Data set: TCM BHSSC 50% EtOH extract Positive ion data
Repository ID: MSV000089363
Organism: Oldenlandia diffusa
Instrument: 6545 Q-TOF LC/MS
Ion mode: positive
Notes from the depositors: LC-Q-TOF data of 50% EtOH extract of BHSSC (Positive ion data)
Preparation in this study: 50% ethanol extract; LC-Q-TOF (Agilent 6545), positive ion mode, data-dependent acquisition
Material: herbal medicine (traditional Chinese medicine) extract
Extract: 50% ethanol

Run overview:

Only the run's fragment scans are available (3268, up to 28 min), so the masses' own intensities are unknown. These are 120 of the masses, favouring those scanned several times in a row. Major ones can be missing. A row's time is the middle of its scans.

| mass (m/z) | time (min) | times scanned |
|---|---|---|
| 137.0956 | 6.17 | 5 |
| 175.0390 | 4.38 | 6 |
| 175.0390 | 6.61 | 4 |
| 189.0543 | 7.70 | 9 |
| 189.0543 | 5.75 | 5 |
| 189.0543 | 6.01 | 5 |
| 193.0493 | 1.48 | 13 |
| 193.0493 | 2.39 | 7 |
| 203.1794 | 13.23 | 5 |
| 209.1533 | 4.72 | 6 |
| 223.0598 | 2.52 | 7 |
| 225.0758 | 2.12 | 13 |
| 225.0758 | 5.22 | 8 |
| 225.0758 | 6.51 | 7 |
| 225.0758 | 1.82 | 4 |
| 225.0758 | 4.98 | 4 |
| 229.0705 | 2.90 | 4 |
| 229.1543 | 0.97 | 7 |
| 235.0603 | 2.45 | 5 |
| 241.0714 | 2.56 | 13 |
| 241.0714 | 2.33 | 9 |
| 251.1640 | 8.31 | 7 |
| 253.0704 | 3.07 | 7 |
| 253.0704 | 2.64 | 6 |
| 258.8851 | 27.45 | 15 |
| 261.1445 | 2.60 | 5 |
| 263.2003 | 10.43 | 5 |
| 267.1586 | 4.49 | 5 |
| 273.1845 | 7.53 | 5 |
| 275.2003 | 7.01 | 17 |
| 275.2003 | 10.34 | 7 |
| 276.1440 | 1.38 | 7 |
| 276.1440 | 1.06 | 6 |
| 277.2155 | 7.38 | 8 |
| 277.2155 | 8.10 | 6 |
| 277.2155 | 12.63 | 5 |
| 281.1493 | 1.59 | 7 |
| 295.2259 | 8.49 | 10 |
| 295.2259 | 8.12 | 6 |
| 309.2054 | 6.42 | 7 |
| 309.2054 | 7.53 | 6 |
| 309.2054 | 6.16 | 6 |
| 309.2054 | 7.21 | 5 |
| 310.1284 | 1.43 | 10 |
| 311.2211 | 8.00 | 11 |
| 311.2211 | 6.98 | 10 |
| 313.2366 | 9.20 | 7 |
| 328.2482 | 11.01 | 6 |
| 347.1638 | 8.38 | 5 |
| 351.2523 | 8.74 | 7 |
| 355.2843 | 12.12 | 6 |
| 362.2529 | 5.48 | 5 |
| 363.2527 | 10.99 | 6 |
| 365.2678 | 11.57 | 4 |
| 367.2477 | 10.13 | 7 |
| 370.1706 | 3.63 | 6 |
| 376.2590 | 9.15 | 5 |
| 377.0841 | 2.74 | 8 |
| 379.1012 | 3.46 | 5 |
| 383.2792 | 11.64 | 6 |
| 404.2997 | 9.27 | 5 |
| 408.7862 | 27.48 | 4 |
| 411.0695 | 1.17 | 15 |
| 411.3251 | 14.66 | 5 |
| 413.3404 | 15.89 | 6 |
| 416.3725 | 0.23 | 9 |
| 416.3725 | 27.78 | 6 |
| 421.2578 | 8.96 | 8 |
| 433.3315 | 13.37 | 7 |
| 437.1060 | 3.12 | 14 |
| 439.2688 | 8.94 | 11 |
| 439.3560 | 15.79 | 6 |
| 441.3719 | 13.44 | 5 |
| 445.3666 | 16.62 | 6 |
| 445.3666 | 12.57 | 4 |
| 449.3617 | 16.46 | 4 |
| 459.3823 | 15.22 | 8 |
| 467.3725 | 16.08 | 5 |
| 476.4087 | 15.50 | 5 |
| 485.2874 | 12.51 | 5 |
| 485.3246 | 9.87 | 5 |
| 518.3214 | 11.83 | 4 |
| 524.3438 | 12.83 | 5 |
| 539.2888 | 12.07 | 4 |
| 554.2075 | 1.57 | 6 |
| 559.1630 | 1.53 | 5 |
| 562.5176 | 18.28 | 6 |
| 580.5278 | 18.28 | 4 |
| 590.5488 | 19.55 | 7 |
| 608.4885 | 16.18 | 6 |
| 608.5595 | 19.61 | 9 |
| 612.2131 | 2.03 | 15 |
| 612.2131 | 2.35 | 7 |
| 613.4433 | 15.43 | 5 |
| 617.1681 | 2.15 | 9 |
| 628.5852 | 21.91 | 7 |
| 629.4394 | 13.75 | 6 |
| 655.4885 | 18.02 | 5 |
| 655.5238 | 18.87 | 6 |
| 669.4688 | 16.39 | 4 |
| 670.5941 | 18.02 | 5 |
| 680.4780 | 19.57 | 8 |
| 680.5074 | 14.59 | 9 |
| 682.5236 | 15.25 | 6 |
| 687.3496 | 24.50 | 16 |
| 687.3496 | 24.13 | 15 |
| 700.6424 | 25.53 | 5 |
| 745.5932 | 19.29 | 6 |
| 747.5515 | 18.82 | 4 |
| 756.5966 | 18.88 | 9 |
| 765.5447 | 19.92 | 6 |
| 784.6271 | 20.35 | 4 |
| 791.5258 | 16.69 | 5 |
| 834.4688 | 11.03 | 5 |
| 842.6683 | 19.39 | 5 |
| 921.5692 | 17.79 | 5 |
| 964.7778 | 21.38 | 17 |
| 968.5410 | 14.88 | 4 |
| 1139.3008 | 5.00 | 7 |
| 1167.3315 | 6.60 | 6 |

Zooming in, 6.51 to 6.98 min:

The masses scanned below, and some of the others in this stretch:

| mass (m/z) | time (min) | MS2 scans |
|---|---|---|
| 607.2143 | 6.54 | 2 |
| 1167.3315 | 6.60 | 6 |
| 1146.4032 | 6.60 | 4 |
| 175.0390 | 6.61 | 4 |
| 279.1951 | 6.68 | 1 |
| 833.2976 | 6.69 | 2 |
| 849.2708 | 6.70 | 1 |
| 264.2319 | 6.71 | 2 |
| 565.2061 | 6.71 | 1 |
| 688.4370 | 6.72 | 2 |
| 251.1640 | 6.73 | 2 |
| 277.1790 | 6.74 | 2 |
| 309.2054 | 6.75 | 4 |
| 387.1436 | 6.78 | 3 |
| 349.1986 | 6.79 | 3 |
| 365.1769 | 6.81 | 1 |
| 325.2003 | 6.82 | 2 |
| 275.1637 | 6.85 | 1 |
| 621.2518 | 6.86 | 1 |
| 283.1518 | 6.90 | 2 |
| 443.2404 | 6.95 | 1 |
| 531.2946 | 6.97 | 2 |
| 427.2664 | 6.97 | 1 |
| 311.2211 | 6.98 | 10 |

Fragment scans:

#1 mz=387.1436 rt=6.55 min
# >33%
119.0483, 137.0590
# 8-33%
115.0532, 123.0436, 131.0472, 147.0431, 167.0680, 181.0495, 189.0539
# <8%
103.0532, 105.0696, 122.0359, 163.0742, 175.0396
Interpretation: Ion formula probably C21H23O7+. Estimated probability 0.75.
Peak formulas, by exact mass:
103.0532 C8H7+
105.0696 C8H9+
115.0532 C9H7+
119.0483 C8H7O+
123.0436 C7H7O2+
137.0590 C8H9O2+
147.0431 C9H7O2+
163.0742 C10H11O2+
181.0495 C9H9O4+
189.0539 C11H9O3+ (C10H14O4 lost)

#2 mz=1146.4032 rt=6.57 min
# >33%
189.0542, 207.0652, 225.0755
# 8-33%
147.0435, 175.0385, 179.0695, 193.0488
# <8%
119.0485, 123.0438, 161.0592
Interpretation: C54H68NO26+; most likely C27H32O13 as [2M+NH4]+. No structure assigned. This ion alone may not settle the call. Estimated probability 0.73.
Peak formulas, by exact mass:
147.0435 C9H7O2+
161.0592 C10H9O2+
175.0385 C10H7O3+
179.0695 C10H11O3+
189.0542 C11H9O3+
193.0488 C10H9O4+
225.0755 C11H13O5+

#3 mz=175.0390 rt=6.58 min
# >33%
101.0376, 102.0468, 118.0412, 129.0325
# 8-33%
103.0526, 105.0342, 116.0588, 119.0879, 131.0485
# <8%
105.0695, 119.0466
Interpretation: The ion is C10H7O3+. Estimated probability 0.98.
Peak formulas, by exact mass:
101.0376 C8H5+ (C2H2O3 lost)
102.0468 C8H6+•
118.0412 C8H6O+•
129.0325 C9H5O+ (CH2O2 lost)
131.0485 C9H7O+ (CO2 lost)

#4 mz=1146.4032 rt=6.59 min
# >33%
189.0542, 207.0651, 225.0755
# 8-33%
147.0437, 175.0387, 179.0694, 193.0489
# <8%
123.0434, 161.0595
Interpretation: C54H68NO26+; most likely C27H32O13 as [2M+NH4]+. No structure assigned. This ion alone may not settle the call. Estimated probability 0.76.
Peak formulas, by exact mass:
147.0437 C9H7O2+
161.0595 C10H9O2+
175.0387 C10H7O3+
179.0694 C10H11O3+
189.0542 C11H9O3+
193.0489 C10H9O4+
207.0651 C11H11O4+
225.0755 C11H13O5+

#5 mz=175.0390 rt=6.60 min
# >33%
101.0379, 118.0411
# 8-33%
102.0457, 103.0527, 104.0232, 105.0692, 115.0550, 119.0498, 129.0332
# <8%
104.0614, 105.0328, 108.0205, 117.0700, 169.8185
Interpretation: Ion formula probably C10H7O3+. A better scan would help confirm this. Estimated probability 0.75.
Peak formulas, by exact mass:
101.0379 C8H5+ (C2H2O3 lost)
102.0457 C8H6+•
105.0328 C7H5O+ (C3H2O2 lost)
118.0411 C8H6O+•
129.0332 C9H5O+ (CH2O2 lost)

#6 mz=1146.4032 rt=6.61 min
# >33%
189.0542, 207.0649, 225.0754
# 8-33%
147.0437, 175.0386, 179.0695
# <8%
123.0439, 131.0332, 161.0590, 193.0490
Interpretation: C54H68NO26+; most likely C27H32O13 as [2M+NH4]+. No structure assigned. This ion alone may not settle the call. Estimated probability 0.75.
Peak formulas, by exact mass:
123.0439 C7H7O2+
147.0437 C9H7O2+
161.0590 C10H9O2+
175.0386 C10H7O3+
179.0695 C10H11O3+
189.0542 C11H9O3+
193.0490 C10H9O4+
207.0649 C11H11O4+
225.0754 C11H13O5+

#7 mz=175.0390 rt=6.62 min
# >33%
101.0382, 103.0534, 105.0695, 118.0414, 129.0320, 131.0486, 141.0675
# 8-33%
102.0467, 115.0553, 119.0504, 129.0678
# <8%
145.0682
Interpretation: Ion formula probably C10H7O3+. A better scan would help confirm this. Estimated probability 0.76.
Peak formulas, by exact mass:
101.0382 C8H5+ (C2H2O3 lost)
102.0467 C8H6+•
103.0534 C8H7+ (C2O3 lost)
118.0414 C8H6O+•
129.0320 C9H5O+ (CH2O2 lost)
131.0486 C9H7O+ (CO2 lost)

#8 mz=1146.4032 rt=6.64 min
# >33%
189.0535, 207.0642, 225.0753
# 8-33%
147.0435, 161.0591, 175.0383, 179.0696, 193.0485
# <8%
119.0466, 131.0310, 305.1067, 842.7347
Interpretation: C54H68NO26+; most likely C27H32O13 as [2M+NH4]+. No structure assigned. This ion alone may not settle the call. Estimated probability 0.74.
Peak formulas, by exact mass:
147.0435 C9H7O2+
161.0591 C10H9O2+
175.0383 C10H7O3+
179.0696 C10H11O3+
189.0535 C11H9O3+
193.0485 C10H9O4+
207.0642 C11H11O4+
225.0753 C11H13O5+

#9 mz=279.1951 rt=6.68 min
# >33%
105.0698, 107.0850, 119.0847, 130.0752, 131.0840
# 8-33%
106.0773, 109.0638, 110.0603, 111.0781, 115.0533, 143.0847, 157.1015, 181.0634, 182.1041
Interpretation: The ion is C17H27O3+. Estimated probability 0.95.
Peak formulas, by exact mass:
105.0698 C8H9+ (C9H18O3 lost)
106.0773 C8H10+•
107.0850 C8H11+ (C9H16O3 lost)
109.0638 C7H9O+ (C10H18O2 lost)
115.0533 C9H7+
119.0847 C9H11+ (C8H16O3 lost)
131.0840 C10H11+ (C7H16O3 lost)
143.0847 C11H11+

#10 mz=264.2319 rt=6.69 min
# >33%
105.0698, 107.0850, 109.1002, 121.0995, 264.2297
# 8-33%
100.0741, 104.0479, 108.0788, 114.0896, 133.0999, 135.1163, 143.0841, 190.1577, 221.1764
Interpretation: The ion is C17H30NO+. Estimated probability 0.95.
Possible structures for C17H29NO [M+H]+ (probability):
0.10 Microgrewiapine A, CCCCC=CC=CC=CC1CCC(O)C(C)N1C
0.90 not listed
Peak formulas, by exact mass:
105.0698 C8H9+ (C9H21NO lost)
107.0850 C8H11+ (C9H19NO lost)
109.1002 C8H13+ (C9H17NO lost)
135.1163 C10H15+ (C7H15NO lost)
143.0841 C11H11+
190.1577 C13H20N+ (C4H10O lost)
264.2297 precursor

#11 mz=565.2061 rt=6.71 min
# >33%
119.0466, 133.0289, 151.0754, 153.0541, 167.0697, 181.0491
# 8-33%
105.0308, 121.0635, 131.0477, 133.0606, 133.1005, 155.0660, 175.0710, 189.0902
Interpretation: Fragments with one fitting formula: 167.0697 C9H11O3+, 153.0541 C8H9O3+.

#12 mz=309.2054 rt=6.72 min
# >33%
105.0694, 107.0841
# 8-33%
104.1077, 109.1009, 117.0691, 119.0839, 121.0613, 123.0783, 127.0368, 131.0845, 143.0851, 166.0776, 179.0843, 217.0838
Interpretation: The ion is C18H29O4+. Estimated probability 0.98.
Peak formulas, by exact mass:
105.0694 C8H9+
107.0841 C8H11+
109.1009 C8H13+
117.0691 C9H9+ (C9H20O4 lost)
131.0845 C10H11+ (C8H18O4 lost)
143.0851 C11H11+
166.0776 C13H10+•

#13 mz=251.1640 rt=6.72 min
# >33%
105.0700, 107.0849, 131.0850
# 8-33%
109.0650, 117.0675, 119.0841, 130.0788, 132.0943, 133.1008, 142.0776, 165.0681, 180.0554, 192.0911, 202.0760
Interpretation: The ion is C15H23O3+. A better scan would help confirm this. Estimated probability 0.90.
Peak formulas, by exact mass:
105.0700 C8H9+ (C7H14O3 lost)
107.0849 C8H11+ (C7H12O3 lost)
109.0650 C7H9O+ (C8H14O2 lost)
119.0841 C9H11+ (C6H12O3 lost)
131.0850 C10H11+ (C5H12O3 lost)

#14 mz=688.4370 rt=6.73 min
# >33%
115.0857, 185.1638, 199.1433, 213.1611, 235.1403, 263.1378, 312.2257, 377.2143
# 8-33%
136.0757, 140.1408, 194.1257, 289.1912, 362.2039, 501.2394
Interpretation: Ion formula probably C35H58N7O7+. Estimated probability 0.54.
Peak formulas, by exact mass:
115.0857 C5H11N2O+
136.0757 C8H10NO+
185.1638 C10H21N2O+
199.1433 C10H19N2O2+
263.1378 C14H19N2O3+
312.2257 C16H30N3O3+

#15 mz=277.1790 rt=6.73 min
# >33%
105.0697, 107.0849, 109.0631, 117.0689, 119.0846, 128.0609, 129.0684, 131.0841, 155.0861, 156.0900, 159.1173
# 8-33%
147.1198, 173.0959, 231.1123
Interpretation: C17H25O3+; most likely C17H24O3 as [M+H]+. No structure assigned. Estimated probability 0.81. Class: Prenol lipids.
Possible structures for C17H24O3 [M+H]+ (probability):
0.20 C=C1CCC=C(C)C(=O)C(OC(C)=O)C2C1CC2(C)C
0.04 12-deoxytrichodermin, C=C1C2CC(OC(C)=O)C1(C)C1(C)CCC(C)=CC1O2
0.76 not listed
Peak formulas, by exact mass:
105.0697 C8H9+ (C9H16O3 lost)
107.0849 C8H11+ (C9H14O3 lost)
117.0689 C9H9+ (C8H16O3 lost)
119.0846 C9H11+ (C8H14O3 lost)
128.0609 C10H8+•
129.0684 C10H9+ (C7H16O3 lost)
131.0841 C10H11+ (C7H14O3 lost)
173.0959 C12H13O+ (C5H12O2 lost)

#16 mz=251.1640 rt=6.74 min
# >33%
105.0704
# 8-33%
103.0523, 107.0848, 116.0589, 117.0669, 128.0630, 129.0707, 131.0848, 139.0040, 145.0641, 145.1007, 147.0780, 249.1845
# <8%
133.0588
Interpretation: The ion is C15H23O3+. Estimated probability 0.92.
Peak formulas, by exact mass:
105.0704 C8H9+ (C7H14O3 lost)
107.0848 C8H11+ (C7H12O3 lost)
131.0848 C10H11+ (C5H12O3 lost)
145.1007 C11H13+ (C4H10O3 lost)

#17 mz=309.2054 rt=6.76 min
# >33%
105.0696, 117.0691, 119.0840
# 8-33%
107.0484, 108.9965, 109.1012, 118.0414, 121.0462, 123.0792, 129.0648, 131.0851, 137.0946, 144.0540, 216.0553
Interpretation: The ion is C18H29O4+. Estimated probability 0.97.
Peak formulas, by exact mass:
105.0696 C8H9+
107.0484 C7H7O+
109.1012 C8H13+
117.0691 C9H9+ (C9H20O4 lost)
118.0414 C8H6O+•
119.0840 C9H11+ (C9H18O4 lost)
123.0792 C8H11O+ (C10H18O3 lost)
131.0851 C10H11+ (C8H18O4 lost)
137.0946 C9H13O+ (C9H16O3 lost)

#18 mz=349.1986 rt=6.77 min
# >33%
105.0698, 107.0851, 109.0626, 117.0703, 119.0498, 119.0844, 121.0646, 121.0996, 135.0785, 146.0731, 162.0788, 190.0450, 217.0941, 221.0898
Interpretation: Fragments with one fitting formula: 121.0646 C8H9O+, 119.0844 C9H11+, 107.0851 C8H11+, 105.0698 C8H9+.

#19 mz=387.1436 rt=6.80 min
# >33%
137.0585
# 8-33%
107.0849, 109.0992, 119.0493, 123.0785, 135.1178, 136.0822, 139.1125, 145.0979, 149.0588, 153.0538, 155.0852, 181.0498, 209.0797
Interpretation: Fragments with one fitting formula: 155.0852 C12H11+, 153.0538 C8H9O3+, 107.0849 C8H11+.

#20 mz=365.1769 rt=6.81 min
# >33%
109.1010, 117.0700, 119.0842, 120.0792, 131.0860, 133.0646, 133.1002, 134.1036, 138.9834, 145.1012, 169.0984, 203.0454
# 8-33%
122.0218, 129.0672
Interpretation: Fragments with one fitting formula: 109.1010 C8H13+.

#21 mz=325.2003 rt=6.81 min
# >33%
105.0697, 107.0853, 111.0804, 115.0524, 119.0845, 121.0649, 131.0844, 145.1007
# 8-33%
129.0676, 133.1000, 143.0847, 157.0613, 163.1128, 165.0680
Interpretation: The ion is C18H29O5+. Estimated probability 0.94.
Peak formulas, by exact mass:
105.0697 C8H9+
107.0853 C8H11+
111.0804 C7H11O+
119.0845 C9H11+
121.0649 C8H9O+
131.0844 C10H11+ (C8H18O5 lost)
143.0847 C11H11+
145.1007 C11H13+ (C7H16O5 lost)

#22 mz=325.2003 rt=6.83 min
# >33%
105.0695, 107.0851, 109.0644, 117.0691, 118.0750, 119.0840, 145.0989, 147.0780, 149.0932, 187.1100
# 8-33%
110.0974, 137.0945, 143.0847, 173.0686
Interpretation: Ion formula probably C18H29O5+. Estimated probability 0.81.
Peak formulas, by exact mass:
105.0695 C8H9+
107.0851 C8H11+
109.0644 C7H9O+
117.0691 C9H9+
119.0840 C9H11+
137.0945 C9H13O+ (C9H16O4 lost)
143.0847 C11H11+

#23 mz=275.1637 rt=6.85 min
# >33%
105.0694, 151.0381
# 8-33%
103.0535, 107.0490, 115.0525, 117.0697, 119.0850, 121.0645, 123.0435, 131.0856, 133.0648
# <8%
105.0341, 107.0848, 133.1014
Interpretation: The ion is C17H23O3+. Estimated probability 1.00.
Peak formulas, by exact mass:
103.0535 C8H7+ (C9H16O3 lost)
105.0694 C8H9+ (C9H14O3 lost)
107.0490 C7H7O+ (C10H16O2 lost)
107.0848 C8H11+ (C9H12O3 lost)
117.0697 C9H9+ (C8H14O3 lost)
119.0850 C9H11+ (C8H12O3 lost)
121.0645 C8H9O+ (C9H14O2 lost)
123.0435 C7H7O2+ (C10H16O lost)
131.0856 C10H11+ (C7H12O3 lost)
133.0648 C9H9O+ (C8H14O2 lost)
151.0381 C8H7O3+ (C9H16 lost)

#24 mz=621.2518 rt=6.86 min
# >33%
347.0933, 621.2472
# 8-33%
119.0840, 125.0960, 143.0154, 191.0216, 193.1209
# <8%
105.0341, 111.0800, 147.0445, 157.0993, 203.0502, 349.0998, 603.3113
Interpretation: Fragments with one fitting formula: 125.0960 C8H13O+, 111.0800 C7H11O+.

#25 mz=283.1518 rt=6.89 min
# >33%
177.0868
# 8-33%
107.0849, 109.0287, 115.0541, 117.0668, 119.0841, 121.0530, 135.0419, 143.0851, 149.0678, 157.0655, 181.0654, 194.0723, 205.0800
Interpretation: Fragments with one fitting formula: 143.0851 C11H11+, 115.0541 C9H7+, 107.0849 C8H11+.

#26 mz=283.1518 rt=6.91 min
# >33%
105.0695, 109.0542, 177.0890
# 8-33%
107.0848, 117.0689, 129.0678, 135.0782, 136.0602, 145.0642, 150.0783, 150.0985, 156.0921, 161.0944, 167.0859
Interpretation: Fragments with one fitting formula: 117.0689 C9H9+, 107.0848 C8H11+, 105.0695 C8H9+.

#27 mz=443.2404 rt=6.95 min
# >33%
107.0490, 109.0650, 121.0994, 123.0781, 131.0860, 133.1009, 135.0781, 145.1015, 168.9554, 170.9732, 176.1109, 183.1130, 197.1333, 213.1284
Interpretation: Fragments with one fitting formula: 107.0490 C7H7O+.

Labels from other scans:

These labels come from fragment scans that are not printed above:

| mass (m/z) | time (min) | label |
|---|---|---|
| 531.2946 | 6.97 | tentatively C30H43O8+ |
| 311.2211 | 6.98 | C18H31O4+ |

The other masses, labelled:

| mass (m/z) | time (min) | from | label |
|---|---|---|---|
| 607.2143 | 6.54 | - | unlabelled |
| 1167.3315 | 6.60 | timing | probably [2M+K]+ of the molecule that gives 1146.4032 (C27H32O13) |
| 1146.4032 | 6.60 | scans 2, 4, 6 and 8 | probably C27H32O13 [2M+NH4]+ |
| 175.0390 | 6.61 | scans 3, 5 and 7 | C10H7O3+ |
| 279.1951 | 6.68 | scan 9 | C17H27O3+ |
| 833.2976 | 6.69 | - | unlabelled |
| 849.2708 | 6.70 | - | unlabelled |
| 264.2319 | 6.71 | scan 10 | C17H30NO+ |
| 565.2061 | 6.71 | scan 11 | unlabelled |
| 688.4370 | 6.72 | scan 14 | tentatively C35H58N7O7+ |
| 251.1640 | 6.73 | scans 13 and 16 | probably C15H23O3+ |
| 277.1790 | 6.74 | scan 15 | probably C17H24O3 [M+H]+ |
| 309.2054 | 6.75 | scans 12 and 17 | C18H29O4+ |
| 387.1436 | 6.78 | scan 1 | tentatively C21H23O7+ |
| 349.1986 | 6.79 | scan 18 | unlabelled |
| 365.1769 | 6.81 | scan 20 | unlabelled |
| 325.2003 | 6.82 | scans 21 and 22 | C18H29O5+ |
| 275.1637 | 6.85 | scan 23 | C17H23O3+ |
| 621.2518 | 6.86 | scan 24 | unlabelled |
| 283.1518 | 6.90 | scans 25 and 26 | unlabelled |
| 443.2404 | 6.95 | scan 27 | unlabelled |
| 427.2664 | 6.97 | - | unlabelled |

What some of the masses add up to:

- At 6.60 min, 2 masses probably come from one molecule, C27H32O13: 1146.4032 [2M+NH4]+ and 1167.3315 [2M+K]+.